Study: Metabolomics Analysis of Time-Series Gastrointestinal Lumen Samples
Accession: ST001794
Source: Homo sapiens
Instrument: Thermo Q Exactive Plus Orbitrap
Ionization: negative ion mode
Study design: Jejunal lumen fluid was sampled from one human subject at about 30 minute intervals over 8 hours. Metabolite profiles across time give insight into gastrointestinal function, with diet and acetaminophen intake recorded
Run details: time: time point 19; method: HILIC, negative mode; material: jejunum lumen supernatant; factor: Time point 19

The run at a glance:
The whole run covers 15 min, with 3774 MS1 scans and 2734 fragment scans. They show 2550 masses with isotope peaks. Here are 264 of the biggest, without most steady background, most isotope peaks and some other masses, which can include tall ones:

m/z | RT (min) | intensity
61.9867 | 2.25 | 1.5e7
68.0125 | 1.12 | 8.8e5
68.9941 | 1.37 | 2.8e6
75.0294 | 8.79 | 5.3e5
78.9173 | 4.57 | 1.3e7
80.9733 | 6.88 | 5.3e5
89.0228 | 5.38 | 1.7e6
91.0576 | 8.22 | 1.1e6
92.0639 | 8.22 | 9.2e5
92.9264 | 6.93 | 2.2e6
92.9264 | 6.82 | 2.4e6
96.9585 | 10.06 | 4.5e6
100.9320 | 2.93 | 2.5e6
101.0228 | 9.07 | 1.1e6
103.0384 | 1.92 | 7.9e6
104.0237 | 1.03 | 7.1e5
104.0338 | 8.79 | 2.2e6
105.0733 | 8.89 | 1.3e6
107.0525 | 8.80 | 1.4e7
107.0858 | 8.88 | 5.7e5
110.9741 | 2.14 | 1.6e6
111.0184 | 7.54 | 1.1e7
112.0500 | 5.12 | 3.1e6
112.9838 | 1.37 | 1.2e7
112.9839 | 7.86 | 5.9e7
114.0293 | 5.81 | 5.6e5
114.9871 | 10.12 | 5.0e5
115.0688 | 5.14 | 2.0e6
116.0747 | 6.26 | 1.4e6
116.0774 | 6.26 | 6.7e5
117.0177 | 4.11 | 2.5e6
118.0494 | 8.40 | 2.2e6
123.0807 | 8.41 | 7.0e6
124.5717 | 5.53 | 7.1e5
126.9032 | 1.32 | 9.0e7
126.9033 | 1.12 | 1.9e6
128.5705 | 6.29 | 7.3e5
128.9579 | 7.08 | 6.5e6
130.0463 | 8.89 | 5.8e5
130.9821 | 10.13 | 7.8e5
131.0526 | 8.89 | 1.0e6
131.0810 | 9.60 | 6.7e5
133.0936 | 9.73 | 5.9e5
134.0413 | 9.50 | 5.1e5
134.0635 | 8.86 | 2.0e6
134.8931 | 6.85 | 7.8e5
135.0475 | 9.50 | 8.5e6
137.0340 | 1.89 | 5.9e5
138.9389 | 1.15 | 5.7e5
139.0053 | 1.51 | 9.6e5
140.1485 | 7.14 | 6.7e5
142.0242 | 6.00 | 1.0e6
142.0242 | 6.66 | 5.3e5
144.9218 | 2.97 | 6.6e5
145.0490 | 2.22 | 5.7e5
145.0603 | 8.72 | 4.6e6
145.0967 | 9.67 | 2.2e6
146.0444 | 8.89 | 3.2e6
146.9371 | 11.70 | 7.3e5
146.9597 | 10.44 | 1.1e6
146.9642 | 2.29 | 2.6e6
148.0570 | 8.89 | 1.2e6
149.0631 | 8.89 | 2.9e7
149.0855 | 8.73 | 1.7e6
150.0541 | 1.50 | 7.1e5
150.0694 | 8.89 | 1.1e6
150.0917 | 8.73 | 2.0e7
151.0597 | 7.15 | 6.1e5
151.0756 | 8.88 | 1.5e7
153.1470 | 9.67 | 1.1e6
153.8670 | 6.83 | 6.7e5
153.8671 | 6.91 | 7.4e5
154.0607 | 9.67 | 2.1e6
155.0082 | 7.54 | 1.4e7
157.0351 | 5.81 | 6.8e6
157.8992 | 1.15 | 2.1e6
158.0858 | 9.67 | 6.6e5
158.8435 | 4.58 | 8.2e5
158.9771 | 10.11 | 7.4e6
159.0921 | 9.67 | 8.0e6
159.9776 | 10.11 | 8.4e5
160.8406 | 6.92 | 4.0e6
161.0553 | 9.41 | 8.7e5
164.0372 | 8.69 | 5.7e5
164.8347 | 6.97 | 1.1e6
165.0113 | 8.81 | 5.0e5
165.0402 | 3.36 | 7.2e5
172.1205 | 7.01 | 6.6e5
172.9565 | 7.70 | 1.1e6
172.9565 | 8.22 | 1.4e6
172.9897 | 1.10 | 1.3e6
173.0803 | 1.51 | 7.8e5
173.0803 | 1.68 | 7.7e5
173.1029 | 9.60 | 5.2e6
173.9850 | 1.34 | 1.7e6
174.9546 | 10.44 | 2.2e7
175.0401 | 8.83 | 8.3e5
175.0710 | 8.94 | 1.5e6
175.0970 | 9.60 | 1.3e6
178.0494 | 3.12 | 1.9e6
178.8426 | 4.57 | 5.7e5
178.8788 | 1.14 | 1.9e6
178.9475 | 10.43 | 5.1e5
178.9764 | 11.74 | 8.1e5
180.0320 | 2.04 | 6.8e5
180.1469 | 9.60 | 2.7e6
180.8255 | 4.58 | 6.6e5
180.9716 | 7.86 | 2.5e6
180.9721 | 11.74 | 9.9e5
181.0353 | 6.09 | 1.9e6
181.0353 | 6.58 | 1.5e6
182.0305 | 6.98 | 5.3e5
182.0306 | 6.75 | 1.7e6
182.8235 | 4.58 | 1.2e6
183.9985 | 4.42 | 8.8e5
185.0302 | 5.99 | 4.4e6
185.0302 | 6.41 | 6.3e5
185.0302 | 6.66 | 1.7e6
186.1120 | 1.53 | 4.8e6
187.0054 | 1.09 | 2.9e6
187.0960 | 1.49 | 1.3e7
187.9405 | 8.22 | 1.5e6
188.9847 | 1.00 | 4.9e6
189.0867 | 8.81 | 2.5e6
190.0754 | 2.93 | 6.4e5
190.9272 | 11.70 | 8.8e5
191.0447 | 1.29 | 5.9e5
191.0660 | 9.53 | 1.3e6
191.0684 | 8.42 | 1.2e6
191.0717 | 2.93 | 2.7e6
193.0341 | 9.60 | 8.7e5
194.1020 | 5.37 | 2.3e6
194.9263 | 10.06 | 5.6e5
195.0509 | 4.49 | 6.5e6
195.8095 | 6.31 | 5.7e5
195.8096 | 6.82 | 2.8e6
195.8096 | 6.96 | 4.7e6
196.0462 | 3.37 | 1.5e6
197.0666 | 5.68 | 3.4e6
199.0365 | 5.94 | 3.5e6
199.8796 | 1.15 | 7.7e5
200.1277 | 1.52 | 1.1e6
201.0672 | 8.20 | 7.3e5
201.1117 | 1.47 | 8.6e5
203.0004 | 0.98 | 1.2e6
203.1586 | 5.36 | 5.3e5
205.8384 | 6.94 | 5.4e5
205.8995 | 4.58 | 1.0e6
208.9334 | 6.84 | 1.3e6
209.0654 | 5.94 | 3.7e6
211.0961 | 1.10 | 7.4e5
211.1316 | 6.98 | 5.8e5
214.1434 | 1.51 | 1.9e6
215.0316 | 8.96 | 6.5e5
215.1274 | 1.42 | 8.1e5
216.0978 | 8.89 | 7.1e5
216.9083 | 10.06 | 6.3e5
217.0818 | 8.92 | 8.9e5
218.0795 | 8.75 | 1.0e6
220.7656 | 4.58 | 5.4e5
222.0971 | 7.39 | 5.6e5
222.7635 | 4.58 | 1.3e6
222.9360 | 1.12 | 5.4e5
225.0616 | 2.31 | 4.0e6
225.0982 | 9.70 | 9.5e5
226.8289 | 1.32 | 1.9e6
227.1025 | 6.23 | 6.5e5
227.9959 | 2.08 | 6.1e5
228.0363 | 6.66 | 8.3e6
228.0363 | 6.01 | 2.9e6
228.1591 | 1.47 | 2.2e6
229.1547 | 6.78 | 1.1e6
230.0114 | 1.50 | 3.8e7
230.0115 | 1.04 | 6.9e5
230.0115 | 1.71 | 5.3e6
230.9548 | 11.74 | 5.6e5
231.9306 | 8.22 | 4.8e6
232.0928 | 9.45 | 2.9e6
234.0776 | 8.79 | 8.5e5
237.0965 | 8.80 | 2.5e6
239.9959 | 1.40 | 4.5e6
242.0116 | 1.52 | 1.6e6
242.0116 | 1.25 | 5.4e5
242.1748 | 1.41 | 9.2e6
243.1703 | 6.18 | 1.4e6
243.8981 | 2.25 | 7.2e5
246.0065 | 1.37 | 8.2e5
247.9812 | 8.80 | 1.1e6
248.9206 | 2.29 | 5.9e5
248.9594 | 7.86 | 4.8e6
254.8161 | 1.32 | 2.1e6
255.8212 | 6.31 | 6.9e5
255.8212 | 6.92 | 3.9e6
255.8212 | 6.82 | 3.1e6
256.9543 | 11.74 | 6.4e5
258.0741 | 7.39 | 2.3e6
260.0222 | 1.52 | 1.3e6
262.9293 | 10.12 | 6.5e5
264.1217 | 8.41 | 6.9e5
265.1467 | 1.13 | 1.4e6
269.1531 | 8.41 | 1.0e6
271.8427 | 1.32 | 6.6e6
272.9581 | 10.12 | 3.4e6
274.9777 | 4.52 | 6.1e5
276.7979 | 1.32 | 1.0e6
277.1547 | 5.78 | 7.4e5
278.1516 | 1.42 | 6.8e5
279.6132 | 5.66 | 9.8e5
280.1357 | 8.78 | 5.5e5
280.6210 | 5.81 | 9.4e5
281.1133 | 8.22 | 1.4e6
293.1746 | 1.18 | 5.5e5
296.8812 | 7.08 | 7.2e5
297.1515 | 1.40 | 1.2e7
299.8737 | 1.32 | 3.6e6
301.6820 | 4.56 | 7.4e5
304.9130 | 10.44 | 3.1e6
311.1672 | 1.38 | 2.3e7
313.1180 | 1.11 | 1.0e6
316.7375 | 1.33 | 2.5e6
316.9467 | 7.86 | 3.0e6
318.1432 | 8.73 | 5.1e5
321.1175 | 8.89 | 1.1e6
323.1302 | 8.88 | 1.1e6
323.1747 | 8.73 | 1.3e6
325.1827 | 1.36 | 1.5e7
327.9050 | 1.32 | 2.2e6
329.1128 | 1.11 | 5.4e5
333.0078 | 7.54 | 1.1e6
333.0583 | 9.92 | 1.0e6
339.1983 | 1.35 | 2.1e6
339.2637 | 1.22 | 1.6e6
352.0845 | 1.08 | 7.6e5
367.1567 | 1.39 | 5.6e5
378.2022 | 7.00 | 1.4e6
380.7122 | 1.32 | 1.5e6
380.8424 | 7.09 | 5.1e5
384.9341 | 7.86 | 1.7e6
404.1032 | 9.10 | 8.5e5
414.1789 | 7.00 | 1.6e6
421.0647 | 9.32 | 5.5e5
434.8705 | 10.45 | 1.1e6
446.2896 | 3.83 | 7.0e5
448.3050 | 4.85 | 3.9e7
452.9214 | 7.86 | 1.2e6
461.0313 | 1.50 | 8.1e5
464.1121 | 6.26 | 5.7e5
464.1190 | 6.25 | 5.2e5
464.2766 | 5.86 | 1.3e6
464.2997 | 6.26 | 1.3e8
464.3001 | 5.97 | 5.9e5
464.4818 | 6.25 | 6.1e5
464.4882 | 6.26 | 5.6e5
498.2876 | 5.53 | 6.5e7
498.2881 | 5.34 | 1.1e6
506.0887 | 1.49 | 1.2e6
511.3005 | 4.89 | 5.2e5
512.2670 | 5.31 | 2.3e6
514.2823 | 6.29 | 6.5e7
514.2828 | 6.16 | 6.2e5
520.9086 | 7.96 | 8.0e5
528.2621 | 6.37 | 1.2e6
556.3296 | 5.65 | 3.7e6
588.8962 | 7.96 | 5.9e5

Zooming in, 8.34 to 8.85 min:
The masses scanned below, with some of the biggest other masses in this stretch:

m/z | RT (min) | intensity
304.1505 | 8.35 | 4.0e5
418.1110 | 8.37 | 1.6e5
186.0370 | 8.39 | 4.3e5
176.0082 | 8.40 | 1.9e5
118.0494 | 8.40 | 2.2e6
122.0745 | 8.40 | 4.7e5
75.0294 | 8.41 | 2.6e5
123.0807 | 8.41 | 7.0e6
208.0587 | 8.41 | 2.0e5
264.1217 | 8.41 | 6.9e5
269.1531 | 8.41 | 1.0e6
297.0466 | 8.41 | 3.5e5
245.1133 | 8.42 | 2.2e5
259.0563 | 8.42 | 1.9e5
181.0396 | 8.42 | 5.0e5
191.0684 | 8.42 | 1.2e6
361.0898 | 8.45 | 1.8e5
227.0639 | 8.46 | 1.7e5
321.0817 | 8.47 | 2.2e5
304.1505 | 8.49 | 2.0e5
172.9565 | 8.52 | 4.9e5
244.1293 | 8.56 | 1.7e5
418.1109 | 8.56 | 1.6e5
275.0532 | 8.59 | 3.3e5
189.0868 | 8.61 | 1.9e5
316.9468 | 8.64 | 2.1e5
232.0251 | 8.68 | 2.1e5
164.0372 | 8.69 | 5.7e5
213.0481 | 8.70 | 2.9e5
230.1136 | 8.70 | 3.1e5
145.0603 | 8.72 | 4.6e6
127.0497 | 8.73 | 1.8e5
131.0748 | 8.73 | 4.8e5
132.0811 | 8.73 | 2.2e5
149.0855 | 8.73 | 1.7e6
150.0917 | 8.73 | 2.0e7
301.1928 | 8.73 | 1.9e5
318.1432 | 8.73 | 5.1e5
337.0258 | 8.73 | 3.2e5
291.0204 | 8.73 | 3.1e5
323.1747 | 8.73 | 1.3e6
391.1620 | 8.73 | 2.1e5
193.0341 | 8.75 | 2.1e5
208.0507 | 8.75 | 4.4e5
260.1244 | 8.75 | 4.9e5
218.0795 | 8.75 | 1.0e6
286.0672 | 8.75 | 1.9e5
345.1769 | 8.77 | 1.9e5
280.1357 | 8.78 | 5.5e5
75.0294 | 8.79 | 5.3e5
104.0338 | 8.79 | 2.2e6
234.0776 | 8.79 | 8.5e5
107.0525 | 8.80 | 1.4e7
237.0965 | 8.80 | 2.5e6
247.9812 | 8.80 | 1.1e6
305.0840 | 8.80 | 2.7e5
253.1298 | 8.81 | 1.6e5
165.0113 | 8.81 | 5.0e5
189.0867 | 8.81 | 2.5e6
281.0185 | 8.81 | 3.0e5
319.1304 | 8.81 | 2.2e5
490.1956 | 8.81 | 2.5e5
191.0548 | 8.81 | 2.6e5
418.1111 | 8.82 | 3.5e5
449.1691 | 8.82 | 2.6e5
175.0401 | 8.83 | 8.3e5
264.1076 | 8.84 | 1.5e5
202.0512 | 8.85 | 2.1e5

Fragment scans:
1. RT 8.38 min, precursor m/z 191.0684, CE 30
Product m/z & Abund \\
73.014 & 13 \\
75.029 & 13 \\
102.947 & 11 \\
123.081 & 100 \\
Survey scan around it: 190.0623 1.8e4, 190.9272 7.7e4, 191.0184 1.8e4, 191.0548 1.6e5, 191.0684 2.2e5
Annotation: Ion formula probably C9H12NaO3-. This ion alone may not settle the call. (p = 0.72) The spectrum may be mixed.
Peak assignments:
- 123.081 C8H11O- (CHNaO2 lost)

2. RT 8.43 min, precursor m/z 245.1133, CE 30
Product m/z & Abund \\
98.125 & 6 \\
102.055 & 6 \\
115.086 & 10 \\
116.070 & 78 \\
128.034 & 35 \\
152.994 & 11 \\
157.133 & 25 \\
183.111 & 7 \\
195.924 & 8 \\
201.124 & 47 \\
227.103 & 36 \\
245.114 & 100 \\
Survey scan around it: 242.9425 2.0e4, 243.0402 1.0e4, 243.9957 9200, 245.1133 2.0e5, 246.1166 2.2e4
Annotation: Neutral formula C10H18N2O5 ([M-H]-); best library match Val-Glu, SMILES C(C)(C)C(N)C(=O)NC(CCC(=O)O)C(=O)O. Class: Organic acids and derivatives / Carboxylic acids and derivatives.
Peak assignments:
- 102.055 C4H8NO2-
- 115.086 C5H11N2O- (*NC(=O)C(N)C(C)C)
- 116.070 C5H10NO2-
- 128.034 C5H6NO3-
- 157.133 C8H17N2O- (C2O4 lost)
- 183.111 C9H15N2O2- (CH2O3 lost)
- 201.124 C9H17N2O3- (CO2 lost)
- 227.103 C10H15N2O4- (H2O lost)
- 245.114 precursor

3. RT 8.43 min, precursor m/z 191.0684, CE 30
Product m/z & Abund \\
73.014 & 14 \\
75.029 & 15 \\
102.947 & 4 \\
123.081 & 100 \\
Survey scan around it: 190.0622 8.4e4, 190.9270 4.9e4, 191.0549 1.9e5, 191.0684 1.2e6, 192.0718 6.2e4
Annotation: Ion formula probably C9H12NaO3-. This ion alone may not settle the call. (p = 0.75).
Peak assignments:
- 123.081 C8H11O- (CHNaO2 lost)

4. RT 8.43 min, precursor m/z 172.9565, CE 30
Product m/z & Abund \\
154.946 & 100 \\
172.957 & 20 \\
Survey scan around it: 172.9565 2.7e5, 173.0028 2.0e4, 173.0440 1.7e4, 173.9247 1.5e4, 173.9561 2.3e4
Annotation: Precursor loses H2O to 154.946. Formula candidates: C5H2ClN2OS-, score 0.40. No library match.

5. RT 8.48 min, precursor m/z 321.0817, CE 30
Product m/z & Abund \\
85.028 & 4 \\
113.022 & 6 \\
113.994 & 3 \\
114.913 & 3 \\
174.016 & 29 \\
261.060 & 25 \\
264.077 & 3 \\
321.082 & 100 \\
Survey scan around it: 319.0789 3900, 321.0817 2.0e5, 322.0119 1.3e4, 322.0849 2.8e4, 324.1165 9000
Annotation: The ion is C12H17O10-. (p = 0.98).
Peak assignments:
- 85.028 C4H5O2-
- 113.022 C5H5O3-
- 261.060 C10H13O8- (C2H4O2 lost)
- 321.082 precursor

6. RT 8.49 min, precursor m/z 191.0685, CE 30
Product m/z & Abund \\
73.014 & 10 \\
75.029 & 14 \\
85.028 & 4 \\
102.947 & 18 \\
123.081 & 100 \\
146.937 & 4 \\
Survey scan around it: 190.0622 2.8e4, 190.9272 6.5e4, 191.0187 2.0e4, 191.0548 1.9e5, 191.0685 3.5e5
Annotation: Ion formula probably C9H12NaO3-. This ion alone may not settle the call. (p = 0.71).
Peak assignments:
- 123.081 C8H11O- (CHNaO2 lost)

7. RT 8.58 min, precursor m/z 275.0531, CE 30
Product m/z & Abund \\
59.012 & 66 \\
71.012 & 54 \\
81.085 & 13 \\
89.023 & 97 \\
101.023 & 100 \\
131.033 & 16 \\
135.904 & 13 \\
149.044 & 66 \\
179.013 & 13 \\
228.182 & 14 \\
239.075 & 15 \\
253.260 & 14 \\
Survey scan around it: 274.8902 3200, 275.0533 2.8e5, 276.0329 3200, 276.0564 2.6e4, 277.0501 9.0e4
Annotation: Ion formula probably C8H16ClO8-. (p = 0.52).
Peak assignments:
- 59.012 C2H3O2-
- 71.012 C3H3O2-
- 89.023 C3H5O3-
- 101.023 C4H5O3-
- 131.033 C5H7O4-
- 149.044 C5H9O5-
- 239.075 C8H15O8- (HCl lost)
Candidates for C8H16O8 [M+Cl]-, with the chance of each:
- 30% OCC(O)C(O)C1OC(O)(CO)C(O)C1O
- 4% OCC(O)C1OC(O)C(O)(CO)C(O)C1O
- 3% glycero-galacto-Octulose, OCC(O)C1OC(O)(CO)C(O)C(O)C1O
- 63% not listed

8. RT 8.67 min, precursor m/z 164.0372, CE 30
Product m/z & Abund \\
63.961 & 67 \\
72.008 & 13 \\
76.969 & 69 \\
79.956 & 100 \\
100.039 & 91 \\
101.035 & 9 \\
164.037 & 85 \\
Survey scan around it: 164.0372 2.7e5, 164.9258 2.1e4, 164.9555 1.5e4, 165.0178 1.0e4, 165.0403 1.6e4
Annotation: C5H11NO3S, seen as [M-H]-. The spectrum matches Methionine sulfoxide, NC(CCS(C)=O)C(=O)O (MSI level 2).
Peak assignments:
- 72.008 C2H2NO2- (C3H8OS lost)
- 76.969 CHO2S- (C4H9NO lost)
- 100.039 C4H6NO2- (*CCC(N)C(=O)O)
- 164.037 precursor

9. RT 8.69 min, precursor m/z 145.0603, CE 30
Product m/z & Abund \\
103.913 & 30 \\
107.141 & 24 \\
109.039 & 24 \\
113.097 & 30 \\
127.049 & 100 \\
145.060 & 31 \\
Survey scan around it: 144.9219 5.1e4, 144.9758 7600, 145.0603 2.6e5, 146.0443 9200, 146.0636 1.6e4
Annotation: Likely formula C5H10N2O3 ([M-H]-, ion C5H9N2O3-). (p = 0.77).
Peak assignments:
- 109.039 C5H5N2O- (2 H2O lost)
- 127.049 C5H7N2O2- (H2O lost)
- 145.060 precursor
Candidates for C5H10N2O3 [M-H]-, with the chance of each:
- 32% Glutamine, NC(=O)CCC(N)C(=O)O
- 4% Isoglutamine, NC(=O)C(N)CCC(=O)O
- 64% not listed

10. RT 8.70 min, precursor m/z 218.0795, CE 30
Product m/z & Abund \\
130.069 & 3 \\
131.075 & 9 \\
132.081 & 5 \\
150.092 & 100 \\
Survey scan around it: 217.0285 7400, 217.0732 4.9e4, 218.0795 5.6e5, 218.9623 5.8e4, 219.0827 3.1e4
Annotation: Formula candidates: C12H12NO3-, score 0.59. If right, neutral C12H13NO3, [M-H]-. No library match.

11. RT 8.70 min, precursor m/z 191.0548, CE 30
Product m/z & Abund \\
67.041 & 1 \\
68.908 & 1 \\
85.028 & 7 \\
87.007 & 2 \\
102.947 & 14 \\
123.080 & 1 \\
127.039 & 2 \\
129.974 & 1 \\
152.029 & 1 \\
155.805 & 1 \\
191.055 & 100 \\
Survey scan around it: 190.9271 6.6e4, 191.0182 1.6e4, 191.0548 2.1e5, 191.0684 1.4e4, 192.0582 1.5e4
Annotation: Ion formula probably C7H11O6-.

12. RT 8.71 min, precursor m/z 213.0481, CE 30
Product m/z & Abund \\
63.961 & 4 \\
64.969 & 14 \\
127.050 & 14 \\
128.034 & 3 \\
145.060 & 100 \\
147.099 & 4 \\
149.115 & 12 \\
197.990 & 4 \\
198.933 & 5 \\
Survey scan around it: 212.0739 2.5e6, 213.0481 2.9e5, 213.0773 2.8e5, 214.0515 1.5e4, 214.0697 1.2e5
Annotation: Comes out with scan 9, and together they fit one molecule, C5H10N2O3, as [M-H]- there and [M-H+HCOONa]- here. The ion is then C6H10N2NaO5-.
Peak assignments:
- 127.050 C5H7N2O2- (CH3NaO3 lost)
- 145.060 C5H9N2O3- (CHNaO2 lost)

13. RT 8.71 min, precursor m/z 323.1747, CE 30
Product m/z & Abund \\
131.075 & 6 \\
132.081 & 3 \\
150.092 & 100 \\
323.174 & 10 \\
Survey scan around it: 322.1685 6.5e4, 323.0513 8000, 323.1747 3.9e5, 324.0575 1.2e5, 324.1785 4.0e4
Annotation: Formula candidates: C17H27N2O2S-, score 0.17. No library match.

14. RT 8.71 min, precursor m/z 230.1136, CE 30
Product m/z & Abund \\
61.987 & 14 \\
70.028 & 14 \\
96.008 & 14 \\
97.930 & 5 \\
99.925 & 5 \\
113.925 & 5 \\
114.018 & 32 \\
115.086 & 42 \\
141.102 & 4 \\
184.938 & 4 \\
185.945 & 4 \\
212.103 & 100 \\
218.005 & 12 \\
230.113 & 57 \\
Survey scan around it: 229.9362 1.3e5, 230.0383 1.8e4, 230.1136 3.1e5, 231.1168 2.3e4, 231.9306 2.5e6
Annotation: The ion is C9H16N3O4-. (p = 1.00). Likely class: Carboxylic acids and derivatives.
Peak assignments:
- 70.028 C3H4NO-
- 96.008 C4H2NO2-
- 114.018 C4H4NO3-
- 115.086 C5H11N2O-
- 212.103 C9H14N3O3- (H2O lost)
- 230.113 precursor

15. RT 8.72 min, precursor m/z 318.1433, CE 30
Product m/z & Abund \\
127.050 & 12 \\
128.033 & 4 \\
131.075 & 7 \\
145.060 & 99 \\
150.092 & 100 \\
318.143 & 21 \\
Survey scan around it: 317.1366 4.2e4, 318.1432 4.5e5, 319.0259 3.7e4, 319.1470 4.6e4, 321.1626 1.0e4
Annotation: Formula candidates: C16H20N3O4-, score 0.78. If right, neutral C16H21N3O4, [M-H]-. If C16H20N3O4-: assigned ions: 150.092 C9H12NO-, 145.060 C5H9N2O3-, 128.033 C5H6NO3-, 127.050 C5H7N2O2-. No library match.

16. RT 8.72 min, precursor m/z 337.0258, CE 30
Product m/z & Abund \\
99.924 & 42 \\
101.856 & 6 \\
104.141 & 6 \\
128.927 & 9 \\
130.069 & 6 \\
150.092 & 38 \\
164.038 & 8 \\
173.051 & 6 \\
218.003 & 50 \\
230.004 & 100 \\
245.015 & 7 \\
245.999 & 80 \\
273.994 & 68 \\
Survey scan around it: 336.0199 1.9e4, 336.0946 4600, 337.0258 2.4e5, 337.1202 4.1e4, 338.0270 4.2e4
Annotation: Formula candidates: C10H14N2O7PS-, score 0.16. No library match.

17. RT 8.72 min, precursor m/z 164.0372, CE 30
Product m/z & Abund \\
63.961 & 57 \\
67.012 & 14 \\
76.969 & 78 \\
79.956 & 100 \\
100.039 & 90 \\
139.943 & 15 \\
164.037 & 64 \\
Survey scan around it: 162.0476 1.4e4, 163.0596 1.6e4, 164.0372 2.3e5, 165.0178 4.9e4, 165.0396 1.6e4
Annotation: Best structure, with high confidence: Methionine sulfoxide, C[S+]([O-])CCC(N)C(=O)O (C5H11NO3S, [M-H]-). (p = 0.96). Likely class: Carboxylic acids and derivatives.
Peak assignments:
- 76.969 CHO2S- (C4H9NO lost)
- 100.039 C4H6NO2- (*CCC(N)C(=O)O)
- 164.037 precursor
Candidates for C5H11NO3S [M-H]-, with the chance of each:
- 96% Methionine sulfoxide, C[S+]([O-])CCC(N)C(=O)O
- 4% not listed

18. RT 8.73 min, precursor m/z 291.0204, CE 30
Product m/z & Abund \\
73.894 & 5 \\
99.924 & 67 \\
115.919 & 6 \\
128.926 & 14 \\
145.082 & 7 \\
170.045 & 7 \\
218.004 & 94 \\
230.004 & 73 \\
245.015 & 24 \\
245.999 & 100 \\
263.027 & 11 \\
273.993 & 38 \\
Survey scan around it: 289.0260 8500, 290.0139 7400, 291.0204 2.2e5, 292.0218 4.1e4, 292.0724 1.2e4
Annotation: Precursor loses NH3 to 273.993, CO to 263.027, CH3NO to 245.999, CH2O2 to 245.015. Formula candidates: C8H11N4O4S2-, score 0.24. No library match.

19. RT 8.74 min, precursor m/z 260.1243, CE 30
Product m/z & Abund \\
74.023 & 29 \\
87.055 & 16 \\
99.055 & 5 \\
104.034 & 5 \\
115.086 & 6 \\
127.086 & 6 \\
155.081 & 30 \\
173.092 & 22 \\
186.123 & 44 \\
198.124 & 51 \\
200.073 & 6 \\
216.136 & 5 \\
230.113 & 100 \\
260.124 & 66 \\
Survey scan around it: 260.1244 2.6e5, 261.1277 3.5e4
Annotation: Ion formula probably C10H18N3O5-. This ion alone may not settle the call. (p = 0.66).
Peak assignments:
- 74.023 C2H4NO2-
- 87.055 C3H7N2O-
- 99.055 C4H7N2O-
- 104.034 C3H6NO3-
- 115.086 C5H11N2O-
- 127.086 C6H11N2O-
- 155.081 C7H11N2O2-
- 173.092 C7H13N2O3- (C3H5NO2 lost)
- 186.123 C8H16N3O2- (C2H2O3 lost)
- 198.124 C9H16N3O2- (CH2O3 lost)
- 230.113 C9H16N3O4- (CH2O lost)
- 260.124 precursor

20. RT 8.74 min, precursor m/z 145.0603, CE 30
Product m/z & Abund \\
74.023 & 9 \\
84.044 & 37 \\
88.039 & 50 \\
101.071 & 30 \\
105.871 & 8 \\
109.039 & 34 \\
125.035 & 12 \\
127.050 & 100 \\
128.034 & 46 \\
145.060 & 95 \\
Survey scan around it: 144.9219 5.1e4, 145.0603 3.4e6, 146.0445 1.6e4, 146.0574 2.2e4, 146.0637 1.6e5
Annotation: Glutamine, C5H10N2O3, [M-H]-, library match (level 2). SMILES O=C(N)CCC(N)C(=O)O The spectrum does not separate it from Ala-gly (CC(N)C(=O)NCC(=O)O).
Peak assignments:
- 74.023 C2H4NO2- (C3H5NO lost)
- 84.044 C4H6NO- (CH3NO2 lost)
- 101.071 C4H9N2O- (CO2 lost)
- 109.039 C5H5N2O- (2 H2O lost)
- 127.050 C5H7N2O2- (H2O lost)
- 128.034 C5H6NO3- (NH3 lost)
- 145.060 precursor

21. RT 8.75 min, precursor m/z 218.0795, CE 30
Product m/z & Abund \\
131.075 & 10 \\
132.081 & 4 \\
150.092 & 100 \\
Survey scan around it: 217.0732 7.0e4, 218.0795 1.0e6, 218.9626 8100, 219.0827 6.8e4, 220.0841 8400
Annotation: Formula candidates: C12H12NO3-, score 0.63. If right, neutral C12H13NO3, [M-H]-. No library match.

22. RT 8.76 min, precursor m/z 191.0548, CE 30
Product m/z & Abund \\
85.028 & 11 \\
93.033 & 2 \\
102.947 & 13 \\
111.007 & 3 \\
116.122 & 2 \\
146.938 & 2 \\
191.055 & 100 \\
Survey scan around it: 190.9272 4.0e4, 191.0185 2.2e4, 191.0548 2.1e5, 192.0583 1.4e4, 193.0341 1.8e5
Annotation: The ion is C7H11O6-.

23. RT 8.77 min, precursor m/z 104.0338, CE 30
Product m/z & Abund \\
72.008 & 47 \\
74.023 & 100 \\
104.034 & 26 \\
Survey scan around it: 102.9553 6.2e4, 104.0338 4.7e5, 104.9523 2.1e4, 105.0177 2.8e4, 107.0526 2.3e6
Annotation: Likely formula C3H7NO3 ([M-H]-, ion C3H6NO3-). (p = 0.91).
Peak assignments:
- 72.008 C2H2NO2- (CH4O lost)
- 74.023 C2H4NO2- (CH2O lost)
- 104.034 precursor
Candidates for C3H7NO3 [M-H]-, with the chance of each:
- 44% SERINE, NC(CO)C(=O)O
- 10% 2,3-dihydroxypropanamide, NC(=O)C(O)CO
- 46% not listed

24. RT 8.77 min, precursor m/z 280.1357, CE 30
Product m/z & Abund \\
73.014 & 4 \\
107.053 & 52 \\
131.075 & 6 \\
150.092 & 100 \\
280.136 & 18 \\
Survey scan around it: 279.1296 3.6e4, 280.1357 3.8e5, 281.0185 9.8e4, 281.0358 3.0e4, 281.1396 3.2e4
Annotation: Formula candidates: C15H22NO2S-, score 0.78. If right, neutral C15H23NO2S, [M-H]-. If C15H22NO2S-: fragment formulas: 150.092 C9H12NO-, 107.053 C4H11OS-. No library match.

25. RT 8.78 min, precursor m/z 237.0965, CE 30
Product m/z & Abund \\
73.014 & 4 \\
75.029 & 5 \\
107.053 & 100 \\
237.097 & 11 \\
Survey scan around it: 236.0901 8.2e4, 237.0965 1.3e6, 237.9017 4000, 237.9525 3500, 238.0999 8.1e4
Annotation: Formula candidates: C10H21O2S2-, score 0.09. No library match.

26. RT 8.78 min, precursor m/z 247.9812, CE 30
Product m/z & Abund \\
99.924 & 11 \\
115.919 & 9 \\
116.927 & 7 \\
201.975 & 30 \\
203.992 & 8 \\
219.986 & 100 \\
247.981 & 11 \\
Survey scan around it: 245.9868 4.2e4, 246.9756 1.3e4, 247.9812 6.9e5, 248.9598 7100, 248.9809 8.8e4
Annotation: Probably not a sample metabolite as such: iron adduct ion, FeCH10N3O8-. (p = 0.60)

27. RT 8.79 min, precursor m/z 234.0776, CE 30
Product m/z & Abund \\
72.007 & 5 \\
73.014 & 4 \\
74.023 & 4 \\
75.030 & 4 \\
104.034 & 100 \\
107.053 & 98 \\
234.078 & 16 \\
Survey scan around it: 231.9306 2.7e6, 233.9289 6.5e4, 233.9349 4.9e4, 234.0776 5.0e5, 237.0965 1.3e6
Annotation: Formula candidates: C9H16NO4S-, score 0.46. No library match.

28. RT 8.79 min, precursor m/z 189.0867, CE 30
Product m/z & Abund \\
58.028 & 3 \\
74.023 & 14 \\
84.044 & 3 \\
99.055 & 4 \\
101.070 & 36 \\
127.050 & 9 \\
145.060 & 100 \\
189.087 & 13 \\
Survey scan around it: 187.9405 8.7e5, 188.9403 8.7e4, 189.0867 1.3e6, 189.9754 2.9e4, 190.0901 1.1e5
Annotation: The ion is C7H13N2O4-. (p = 1.00). Likely class: Carboxylic acids and derivatives.
Peak assignments:
- 74.023 C2H4NO2-
- 99.055 C4H7N2O- (C3H6O3 lost)
- 101.070 C4H9N2O- (C3H4O3 lost)
- 127.050 C5H7N2O2- (C2H6O2 lost)
- 145.060 C5H9N2O3- (C2H4O lost)
- 189.087 precursor

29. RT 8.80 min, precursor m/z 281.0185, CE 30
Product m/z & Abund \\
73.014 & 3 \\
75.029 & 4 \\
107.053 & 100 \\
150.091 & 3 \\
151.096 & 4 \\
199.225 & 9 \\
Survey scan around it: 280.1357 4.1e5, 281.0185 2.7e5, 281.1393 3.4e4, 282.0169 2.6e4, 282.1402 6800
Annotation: Ion formula probably C6H15ClO8P-. This ion alone may not settle the call. Some main peaks are unassigned, so the spectrum may be mixed.

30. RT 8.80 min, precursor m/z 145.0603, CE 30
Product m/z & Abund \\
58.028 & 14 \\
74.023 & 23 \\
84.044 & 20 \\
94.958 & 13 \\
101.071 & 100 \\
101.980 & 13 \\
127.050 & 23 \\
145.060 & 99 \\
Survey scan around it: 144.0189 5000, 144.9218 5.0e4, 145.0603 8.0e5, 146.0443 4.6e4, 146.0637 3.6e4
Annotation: The ion is C5H9N2O3-. (p = 1.00). Likely class: Carboxylic acids and derivatives. Possibly formed in the source.
Peak assignments:
- 58.028 C2H4NO- (C3H5NO2 lost)
- 74.023 C2H4NO2- (C3H5NO lost)
- 84.044 C4H6NO- (CH3NO2 lost)
- 101.071 C4H9N2O- (CO2 lost)
- 127.050 C5H7N2O2- (H2O lost)
- 145.060 precursor

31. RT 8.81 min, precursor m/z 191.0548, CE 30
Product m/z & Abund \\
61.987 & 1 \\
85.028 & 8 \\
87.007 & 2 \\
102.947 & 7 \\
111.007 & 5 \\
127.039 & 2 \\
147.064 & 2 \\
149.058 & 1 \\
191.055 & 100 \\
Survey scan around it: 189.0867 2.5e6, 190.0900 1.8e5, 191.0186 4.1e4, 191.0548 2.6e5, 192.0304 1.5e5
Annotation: The ion is C7H11O6-. (p = 1.00).
Peak assignments:
- 85.028 C4H5O2-
- 87.007 C3H3O3-
- 111.007 C5H3O3-
- 127.039 C6H7O3- (CH2O2 + H2O lost)
- 147.064 C6H11O4- (CO2 lost)
- 191.055 precursor

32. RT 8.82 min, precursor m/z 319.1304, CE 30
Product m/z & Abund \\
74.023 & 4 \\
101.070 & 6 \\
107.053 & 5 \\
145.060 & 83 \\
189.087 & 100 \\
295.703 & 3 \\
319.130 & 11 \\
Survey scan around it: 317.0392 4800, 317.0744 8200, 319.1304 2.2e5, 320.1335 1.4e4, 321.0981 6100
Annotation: Ion formula probably C16H19N2O5-. This ion alone may not settle the call. (p = 0.67).
Peak assignments:
- 101.070 C4H9N2O-
- 145.060 C5H9N2O3-
- 189.087 C7H13N2O4-
- 319.130 precursor

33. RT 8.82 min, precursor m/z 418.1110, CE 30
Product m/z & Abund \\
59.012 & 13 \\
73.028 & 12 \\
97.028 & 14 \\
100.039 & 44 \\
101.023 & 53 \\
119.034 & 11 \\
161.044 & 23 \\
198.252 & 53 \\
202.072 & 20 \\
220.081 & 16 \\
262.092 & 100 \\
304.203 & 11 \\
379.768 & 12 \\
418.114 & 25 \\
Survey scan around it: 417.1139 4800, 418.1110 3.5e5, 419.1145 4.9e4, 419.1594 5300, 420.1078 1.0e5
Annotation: Likely formula C14H25NO11 ([M+Cl]-, ion C14H25ClNO11-). (p = 0.91). Likely class: Organooxygen compounds.
Peak assignments:
- 59.012 C2H3O2-
- 73.028 C3H5O2-
- 97.028 C5H5O2-
- 100.039 C4H6NO2-
- 101.023 C4H5O3-
- 119.034 C4H7O4-
- 161.044 C6H9O5-
- 202.072 C8H12NO5-
- 220.081 C8H14NO6-
- 262.092 C10H16NO7-
Candidates for C14H25NO11 [M+Cl]-, with the chance of each:
- 20% beta-GalNAc-(1->4)-Gal, CC(=O)NC1C(OC2C(CO)OC(O)C(O)C2O)OC(CO)C(O)C1O
- 16% beta-GlcpNAc-(1->6)-Galp, CC(=O)NC1C(OCC2OC(O)C(O)C(O)C2O)OC(CO)C(O)C1O
- 6% beta-GalpNAc-(1->2)-Galp, CC(=O)NC1C(OC2C(O)OC(CO)C(O)C2O)OC(CO)C(O)C1O
- 3% CC(=O)NC1C(OC(C(O)CO)C(O)C(O)C=O)OC(CO)C(O)C1O
- 55% not listed

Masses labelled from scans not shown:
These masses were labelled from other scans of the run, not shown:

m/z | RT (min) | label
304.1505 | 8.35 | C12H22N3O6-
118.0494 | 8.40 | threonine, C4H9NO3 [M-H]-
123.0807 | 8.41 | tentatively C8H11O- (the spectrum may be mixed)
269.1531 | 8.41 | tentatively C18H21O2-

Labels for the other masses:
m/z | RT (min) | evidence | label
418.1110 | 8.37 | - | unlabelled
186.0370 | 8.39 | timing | probably [M-H+HCOONa]- of the molecule that gives 118.0494 (threonine)
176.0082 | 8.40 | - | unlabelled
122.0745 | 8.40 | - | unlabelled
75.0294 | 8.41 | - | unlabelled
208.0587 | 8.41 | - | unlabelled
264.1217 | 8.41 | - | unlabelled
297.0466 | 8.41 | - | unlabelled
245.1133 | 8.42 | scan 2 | putatively Val-Glu, C10H18N2O5 [M-H]-
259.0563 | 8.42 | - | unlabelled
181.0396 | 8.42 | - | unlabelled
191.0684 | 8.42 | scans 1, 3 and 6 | tentatively C9H12NaO3- (the spectrum may be mixed)
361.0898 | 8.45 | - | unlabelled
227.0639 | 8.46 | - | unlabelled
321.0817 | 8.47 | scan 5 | C12H17O10-
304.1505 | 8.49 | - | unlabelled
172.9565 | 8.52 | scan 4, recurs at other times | unlabelled (perhaps background, or a peak's tail)
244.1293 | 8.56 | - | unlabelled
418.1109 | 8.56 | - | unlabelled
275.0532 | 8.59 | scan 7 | tentatively C8H16ClO8-
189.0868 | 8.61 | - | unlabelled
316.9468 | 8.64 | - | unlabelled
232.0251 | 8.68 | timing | probably [M-H+HCOONa]- of the molecule that gives 164.0372 (putatively Methionine sulfoxide)
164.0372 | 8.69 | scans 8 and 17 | putatively Methionine sulfoxide, C5H11NO3S [M-H]-
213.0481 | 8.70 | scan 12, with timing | probably [M-H+HCOONa]- of the molecule that gives 145.0603 (putatively Glutamine or an isomer)
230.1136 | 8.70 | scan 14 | C9H16N3O4-
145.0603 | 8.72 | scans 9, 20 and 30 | putatively Glutamine or an isomer, C5H10N2O3 [M-H]-
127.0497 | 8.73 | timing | probably [M-H-H2O]- of the molecule that gives 145.0603 (putatively Glutamine or an isomer)
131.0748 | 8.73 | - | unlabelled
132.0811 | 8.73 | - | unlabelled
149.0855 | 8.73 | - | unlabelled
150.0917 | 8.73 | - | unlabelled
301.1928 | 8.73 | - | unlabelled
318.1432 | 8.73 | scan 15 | unlabelled
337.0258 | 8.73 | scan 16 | unlabelled
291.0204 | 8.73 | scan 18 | unlabelled
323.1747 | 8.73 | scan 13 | unlabelled
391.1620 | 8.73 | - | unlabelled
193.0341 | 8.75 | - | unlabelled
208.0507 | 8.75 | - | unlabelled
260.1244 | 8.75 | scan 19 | tentatively C10H18N3O5-
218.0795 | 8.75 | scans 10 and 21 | unlabelled
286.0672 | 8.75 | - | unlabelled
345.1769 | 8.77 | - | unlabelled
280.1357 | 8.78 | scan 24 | unlabelled
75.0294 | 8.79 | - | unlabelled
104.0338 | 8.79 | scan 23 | probably C3H7NO3 [M-H]-
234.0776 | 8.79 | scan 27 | unlabelled
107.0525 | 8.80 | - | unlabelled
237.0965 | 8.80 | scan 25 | unlabelled
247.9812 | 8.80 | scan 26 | probably an iron adduct ion
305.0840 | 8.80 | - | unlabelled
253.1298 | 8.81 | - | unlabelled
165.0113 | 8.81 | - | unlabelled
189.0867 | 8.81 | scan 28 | C7H13N2O4-
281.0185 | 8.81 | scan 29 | tentatively C6H15ClO8P- (the spectrum may be mixed)
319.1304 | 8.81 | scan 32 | tentatively C16H19N2O5-
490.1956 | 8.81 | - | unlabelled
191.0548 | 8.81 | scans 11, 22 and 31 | tentatively C7H11O6-
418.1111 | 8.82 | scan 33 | probably C14H25NO11 [M+Cl]-
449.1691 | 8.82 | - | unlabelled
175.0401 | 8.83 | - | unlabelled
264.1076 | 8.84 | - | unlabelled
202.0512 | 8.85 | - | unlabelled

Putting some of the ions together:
- At 8.40 min, 2 masses probably come from one molecule, threonine (C4H9NO3): 118.0494 [M-H]- and 186.0370 [M-H+HCOONa]-.
- At 8.69 min, 2 masses probably come from one molecule, putatively Methionine sulfoxide (C5H11NO3S): 164.0372 [M-H]- and 232.0251 [M-H+HCOONa]-.
- At 8.72 min, 3 masses probably come from one molecule, putatively Glutamine or an isomer (C5H10N2O3): 145.0603 [M-H]-, 213.0481 [M-H+HCOONa]- and 127.0497 [M-H-H2O]-.